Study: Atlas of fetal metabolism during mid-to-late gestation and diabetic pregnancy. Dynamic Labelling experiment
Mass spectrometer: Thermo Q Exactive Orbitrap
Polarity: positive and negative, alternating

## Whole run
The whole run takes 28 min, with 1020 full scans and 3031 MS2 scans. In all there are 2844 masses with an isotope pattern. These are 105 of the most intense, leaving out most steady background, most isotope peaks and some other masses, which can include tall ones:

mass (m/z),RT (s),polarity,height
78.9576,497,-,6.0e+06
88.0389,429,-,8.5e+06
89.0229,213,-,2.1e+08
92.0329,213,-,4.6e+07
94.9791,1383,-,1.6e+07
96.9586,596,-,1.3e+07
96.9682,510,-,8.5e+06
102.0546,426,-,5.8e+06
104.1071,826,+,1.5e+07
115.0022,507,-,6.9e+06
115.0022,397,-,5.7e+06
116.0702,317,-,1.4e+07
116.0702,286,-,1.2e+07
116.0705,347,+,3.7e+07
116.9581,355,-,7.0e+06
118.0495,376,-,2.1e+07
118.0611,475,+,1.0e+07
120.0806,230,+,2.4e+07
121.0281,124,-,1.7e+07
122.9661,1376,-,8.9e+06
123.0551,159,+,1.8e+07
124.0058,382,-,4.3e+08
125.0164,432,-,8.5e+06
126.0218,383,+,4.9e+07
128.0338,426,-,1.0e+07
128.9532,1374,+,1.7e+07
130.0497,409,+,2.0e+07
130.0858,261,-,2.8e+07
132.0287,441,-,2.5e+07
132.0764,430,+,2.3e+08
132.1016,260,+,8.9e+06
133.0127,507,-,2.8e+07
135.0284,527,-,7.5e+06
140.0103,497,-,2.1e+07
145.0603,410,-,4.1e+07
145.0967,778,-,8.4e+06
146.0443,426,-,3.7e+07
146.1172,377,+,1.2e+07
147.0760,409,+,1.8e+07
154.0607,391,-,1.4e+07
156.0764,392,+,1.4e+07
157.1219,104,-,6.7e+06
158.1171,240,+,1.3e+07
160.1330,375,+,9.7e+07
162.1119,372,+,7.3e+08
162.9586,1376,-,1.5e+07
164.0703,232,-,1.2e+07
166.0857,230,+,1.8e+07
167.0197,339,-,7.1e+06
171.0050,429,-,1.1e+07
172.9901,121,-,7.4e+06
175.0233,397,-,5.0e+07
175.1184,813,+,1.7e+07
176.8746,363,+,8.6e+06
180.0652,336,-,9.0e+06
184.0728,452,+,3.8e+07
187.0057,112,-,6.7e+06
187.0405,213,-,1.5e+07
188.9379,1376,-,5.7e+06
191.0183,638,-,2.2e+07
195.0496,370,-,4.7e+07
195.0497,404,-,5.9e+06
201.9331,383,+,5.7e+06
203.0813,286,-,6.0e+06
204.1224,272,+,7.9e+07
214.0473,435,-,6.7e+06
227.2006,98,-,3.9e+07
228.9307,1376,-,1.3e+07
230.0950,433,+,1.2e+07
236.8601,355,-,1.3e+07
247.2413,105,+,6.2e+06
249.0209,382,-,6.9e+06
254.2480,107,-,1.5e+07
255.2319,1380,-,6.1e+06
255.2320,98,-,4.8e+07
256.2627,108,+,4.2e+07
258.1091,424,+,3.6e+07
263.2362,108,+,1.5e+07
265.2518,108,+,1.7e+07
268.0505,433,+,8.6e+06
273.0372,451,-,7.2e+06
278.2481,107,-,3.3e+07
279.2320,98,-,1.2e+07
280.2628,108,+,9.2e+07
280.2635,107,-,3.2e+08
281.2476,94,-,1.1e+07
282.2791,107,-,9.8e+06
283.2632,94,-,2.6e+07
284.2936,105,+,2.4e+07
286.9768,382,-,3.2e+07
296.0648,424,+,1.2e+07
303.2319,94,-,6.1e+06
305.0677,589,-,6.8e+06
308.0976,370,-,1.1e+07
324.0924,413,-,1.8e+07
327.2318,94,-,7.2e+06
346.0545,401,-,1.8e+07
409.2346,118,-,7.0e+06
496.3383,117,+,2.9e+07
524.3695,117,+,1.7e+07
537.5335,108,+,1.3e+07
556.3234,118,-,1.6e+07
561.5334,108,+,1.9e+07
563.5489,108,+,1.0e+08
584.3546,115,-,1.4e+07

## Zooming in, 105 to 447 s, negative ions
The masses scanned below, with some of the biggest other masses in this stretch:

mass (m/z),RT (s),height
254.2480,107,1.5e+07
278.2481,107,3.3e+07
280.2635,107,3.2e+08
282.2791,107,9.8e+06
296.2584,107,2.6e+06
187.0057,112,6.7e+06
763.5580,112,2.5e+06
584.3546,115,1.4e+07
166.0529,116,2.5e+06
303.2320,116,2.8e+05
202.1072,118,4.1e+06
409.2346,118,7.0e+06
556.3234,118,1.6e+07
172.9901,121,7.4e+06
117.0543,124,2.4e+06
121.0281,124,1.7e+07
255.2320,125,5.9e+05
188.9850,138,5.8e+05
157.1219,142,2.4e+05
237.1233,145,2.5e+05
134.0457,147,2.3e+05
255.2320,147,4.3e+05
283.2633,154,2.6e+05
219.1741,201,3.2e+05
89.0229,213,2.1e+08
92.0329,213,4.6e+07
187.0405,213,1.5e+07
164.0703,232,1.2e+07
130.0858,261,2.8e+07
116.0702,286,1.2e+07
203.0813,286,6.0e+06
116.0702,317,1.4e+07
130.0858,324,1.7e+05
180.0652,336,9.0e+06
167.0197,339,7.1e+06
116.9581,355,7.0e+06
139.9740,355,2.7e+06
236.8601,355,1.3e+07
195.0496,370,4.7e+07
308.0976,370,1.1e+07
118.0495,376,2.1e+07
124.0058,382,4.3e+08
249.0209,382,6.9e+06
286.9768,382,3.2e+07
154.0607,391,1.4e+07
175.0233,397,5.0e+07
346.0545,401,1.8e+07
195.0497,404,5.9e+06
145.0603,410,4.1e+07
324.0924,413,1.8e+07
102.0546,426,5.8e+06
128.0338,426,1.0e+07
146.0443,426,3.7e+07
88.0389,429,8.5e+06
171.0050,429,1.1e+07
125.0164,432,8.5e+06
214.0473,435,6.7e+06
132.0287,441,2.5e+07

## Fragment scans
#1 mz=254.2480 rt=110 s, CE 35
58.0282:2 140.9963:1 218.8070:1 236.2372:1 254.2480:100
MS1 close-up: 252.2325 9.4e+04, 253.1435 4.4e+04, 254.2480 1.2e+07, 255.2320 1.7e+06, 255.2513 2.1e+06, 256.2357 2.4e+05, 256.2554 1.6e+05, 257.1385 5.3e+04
Composition C16H32NO-; not identified further. A better scan would help confirm this.

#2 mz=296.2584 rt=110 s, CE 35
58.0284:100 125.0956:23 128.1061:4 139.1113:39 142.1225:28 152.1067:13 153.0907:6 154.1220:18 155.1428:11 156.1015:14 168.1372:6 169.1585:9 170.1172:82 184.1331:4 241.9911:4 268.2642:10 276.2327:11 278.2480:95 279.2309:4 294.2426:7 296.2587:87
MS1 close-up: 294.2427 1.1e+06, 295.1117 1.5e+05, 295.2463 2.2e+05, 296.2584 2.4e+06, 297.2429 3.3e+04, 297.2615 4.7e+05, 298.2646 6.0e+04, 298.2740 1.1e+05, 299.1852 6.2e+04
Composition C18H34NO2-; not identified further.

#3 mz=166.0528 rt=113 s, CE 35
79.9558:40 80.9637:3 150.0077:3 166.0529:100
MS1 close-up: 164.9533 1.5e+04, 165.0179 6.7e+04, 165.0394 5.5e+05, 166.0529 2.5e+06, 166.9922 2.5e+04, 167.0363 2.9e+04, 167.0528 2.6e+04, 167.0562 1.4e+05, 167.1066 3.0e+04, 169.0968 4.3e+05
Likely inorganic or metal-containing ion. A better scan would help confirm this.

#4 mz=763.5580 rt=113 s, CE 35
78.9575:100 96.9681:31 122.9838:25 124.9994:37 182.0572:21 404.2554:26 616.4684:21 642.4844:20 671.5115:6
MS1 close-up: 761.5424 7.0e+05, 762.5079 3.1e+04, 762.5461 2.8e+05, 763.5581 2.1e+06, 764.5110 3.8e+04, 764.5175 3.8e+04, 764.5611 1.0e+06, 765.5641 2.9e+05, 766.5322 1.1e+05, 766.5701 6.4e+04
Best ion formula, uncertain: C40H80N2O9P-. Some main peaks are unassigned, so the spectrum may be mixed.

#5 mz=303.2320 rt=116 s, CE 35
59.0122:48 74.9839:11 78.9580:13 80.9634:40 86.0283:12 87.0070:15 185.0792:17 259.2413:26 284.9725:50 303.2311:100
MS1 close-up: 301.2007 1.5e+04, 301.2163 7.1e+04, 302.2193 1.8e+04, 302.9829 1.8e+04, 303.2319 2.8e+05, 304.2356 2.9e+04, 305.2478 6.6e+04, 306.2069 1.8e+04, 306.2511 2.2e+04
Composition C20H31O2-; not identified further. A better scan would help confirm this. Some main peaks are unassigned, so the spectrum may be mixed.

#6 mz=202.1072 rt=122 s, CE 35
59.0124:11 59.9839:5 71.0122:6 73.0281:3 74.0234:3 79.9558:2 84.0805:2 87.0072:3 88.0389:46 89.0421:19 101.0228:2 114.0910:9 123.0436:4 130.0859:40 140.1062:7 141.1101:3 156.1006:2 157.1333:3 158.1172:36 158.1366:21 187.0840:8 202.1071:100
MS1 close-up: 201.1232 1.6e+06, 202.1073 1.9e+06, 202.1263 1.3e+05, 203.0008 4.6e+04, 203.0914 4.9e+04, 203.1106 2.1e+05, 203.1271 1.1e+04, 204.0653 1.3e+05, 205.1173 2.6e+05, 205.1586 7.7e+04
Composition C9H16NO4-; not identified further. A better scan would help confirm this.

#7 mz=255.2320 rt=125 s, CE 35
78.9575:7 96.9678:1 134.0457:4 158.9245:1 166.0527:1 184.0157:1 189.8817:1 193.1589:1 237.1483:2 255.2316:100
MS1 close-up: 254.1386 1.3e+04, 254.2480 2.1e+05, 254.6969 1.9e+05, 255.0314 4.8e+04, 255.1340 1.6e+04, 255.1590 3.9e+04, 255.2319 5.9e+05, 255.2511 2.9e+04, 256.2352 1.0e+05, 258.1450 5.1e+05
Ion C16H31O2-, likely [M-H]- of C16H32O2; structure open.

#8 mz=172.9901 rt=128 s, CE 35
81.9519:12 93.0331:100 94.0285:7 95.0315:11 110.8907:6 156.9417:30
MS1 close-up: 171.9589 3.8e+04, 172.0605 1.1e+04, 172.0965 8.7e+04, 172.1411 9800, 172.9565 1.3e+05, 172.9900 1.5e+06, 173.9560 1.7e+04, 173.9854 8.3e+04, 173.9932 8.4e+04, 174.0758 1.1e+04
Composition C6H5O4S-; not identified further. A better scan would help confirm this.

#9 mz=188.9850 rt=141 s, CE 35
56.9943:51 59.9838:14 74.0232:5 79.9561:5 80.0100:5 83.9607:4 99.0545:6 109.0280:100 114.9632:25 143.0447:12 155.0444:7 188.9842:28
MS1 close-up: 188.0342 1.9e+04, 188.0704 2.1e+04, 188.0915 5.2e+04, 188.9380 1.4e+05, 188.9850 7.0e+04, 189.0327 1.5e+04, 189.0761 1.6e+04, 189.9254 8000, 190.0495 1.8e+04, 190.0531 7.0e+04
Composition C6H5O5S-; not identified further. A better scan would help confirm this. Some main peaks are unassigned, so the spectrum may be mixed. The spectrum may be mixed.

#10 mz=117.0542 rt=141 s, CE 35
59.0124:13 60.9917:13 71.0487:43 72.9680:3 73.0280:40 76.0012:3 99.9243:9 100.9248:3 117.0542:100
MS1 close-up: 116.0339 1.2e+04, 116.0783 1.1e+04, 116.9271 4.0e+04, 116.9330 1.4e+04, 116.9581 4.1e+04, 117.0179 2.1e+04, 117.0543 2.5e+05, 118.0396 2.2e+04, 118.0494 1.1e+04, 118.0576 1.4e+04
Losses from the precursor: CH2O2 to 71.0487, C4H8 to 60.9917.

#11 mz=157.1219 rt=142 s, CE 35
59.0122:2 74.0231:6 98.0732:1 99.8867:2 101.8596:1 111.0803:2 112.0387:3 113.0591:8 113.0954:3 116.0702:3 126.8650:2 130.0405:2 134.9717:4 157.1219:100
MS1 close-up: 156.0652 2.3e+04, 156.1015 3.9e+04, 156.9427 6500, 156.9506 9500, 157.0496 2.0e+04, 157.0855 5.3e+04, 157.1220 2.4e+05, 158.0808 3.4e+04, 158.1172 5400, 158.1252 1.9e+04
Losses from the precursor: C2H6O to 111.0803.

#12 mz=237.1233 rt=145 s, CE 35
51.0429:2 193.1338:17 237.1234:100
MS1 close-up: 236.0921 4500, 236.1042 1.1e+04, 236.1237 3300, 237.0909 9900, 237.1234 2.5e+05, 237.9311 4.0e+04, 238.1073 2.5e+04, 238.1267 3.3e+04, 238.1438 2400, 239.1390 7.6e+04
Best ion formula, uncertain: C12H17N2O3-. A better scan would help confirm this.
Peak assignments:
  193.1338 C11H17N2O- (CO2 lost)
  237.1234 precursor

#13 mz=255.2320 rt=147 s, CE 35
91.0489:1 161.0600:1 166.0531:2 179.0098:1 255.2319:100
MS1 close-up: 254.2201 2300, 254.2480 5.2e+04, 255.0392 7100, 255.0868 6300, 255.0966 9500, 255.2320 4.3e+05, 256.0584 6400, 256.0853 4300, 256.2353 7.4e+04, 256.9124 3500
Best ion formula, uncertain: C16H31O2-.

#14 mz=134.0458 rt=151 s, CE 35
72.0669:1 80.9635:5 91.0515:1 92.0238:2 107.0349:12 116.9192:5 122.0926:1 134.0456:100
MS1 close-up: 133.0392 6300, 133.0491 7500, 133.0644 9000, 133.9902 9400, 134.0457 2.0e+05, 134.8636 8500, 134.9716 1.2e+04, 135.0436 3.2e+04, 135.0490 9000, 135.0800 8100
Losses from the precursor: HCN to 107.0349. Low-mass fragments fit 107.0349 C3H7O4-.

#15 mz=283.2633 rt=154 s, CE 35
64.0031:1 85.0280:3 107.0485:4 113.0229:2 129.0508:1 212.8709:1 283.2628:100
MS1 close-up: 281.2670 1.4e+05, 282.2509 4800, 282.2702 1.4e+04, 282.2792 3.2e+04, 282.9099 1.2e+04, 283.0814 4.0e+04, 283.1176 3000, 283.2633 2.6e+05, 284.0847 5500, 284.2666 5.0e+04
Ion C18H35O2-, likely [M-H]- of C18H36O2; structure open.

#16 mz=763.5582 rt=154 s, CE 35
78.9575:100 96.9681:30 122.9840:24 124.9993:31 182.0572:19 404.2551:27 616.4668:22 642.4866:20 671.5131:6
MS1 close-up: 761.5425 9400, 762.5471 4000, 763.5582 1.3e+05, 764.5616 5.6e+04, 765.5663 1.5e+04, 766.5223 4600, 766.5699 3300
Best ion formula, uncertain: C40H80N2O9P-.

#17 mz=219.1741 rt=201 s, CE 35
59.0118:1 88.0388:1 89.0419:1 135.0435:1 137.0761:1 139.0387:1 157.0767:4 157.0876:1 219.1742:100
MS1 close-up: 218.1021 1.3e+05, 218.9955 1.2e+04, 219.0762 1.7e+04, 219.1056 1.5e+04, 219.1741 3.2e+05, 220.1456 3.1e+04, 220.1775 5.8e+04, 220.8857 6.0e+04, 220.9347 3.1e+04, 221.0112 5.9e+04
Best ion formula, uncertain: C15H23O-. The call may need more than this one scan.

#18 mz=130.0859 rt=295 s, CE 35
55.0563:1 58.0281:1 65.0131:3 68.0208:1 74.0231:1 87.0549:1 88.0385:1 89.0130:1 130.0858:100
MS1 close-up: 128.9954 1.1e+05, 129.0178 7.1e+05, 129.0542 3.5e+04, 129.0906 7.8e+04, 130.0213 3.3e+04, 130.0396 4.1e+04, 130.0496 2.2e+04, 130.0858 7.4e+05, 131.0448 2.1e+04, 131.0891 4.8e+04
Losses from the precursor: C3H6 to 88.0385, C4H8 to 74.0231.

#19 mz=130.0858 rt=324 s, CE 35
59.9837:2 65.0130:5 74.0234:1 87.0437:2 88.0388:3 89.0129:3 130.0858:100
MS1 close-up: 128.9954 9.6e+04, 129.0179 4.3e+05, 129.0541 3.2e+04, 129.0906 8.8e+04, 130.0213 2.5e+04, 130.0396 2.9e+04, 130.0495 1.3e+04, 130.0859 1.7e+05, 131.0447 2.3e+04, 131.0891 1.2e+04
Losses from the precursor: C3H6 to 88.0388, C4H8 to 74.0234.

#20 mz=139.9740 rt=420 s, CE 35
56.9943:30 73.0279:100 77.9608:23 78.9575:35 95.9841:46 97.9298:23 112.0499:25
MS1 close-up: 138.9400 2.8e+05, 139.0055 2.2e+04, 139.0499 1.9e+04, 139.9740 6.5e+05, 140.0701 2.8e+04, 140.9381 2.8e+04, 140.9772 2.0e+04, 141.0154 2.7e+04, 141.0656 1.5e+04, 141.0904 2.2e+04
Likely inorganic or metal-containing ion. A better scan would help confirm this.

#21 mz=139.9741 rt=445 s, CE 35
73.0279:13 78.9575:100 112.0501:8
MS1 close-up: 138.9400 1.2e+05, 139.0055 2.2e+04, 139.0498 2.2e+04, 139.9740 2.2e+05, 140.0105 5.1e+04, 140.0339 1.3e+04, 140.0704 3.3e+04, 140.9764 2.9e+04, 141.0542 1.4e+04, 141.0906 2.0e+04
Likely inorganic or metal-containing ion. A better scan would help confirm this.

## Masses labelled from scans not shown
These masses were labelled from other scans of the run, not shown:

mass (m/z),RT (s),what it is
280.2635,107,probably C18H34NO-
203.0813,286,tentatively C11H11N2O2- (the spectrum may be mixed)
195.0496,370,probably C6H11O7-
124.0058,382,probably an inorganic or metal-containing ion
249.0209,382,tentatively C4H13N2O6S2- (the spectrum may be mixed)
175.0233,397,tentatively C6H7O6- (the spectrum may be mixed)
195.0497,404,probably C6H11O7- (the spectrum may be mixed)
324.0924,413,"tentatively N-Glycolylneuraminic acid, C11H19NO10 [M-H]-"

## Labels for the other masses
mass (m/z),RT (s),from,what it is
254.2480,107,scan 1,probably C16H32NO-
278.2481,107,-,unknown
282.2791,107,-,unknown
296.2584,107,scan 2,probably C18H34NO2-
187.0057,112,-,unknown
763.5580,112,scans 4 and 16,tentatively C40H80N2O9P- (the spectrum may be mixed)
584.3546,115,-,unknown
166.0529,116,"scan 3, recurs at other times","probably an inorganic or metal-containing ion (perhaps background, or a peak's tail)"
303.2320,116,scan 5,probably C20H31O2- (the spectrum may be mixed)
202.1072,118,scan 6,probably C9H16NO4-
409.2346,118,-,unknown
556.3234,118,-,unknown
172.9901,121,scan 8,probably C6H5O4S-
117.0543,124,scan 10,unknown
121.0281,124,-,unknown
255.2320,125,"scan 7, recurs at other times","probably C16H32O2 [M-H]- (perhaps background, or a peak's tail)"
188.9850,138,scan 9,probably C6H5O5S- (the spectrum may be mixed)
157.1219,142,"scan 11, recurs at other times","unknown (perhaps background, or a peak's tail)"
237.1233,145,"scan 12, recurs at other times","tentatively C12H17N2O3- (perhaps background, or a peak's tail)"
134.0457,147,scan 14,unknown
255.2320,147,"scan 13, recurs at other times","tentatively C16H31O2- (perhaps background, or a peak's tail)"
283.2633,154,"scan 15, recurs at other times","probably C18H36O2 [M-H]- (perhaps background, or a peak's tail)"
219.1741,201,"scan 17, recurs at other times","tentatively C15H23O- (perhaps background, or a peak's tail)"
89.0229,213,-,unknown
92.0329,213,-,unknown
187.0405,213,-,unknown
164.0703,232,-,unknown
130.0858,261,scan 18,unknown
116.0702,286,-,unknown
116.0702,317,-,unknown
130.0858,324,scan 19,unknown
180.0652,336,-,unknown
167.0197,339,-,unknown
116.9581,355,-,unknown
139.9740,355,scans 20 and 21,probably an inorganic or metal-containing ion
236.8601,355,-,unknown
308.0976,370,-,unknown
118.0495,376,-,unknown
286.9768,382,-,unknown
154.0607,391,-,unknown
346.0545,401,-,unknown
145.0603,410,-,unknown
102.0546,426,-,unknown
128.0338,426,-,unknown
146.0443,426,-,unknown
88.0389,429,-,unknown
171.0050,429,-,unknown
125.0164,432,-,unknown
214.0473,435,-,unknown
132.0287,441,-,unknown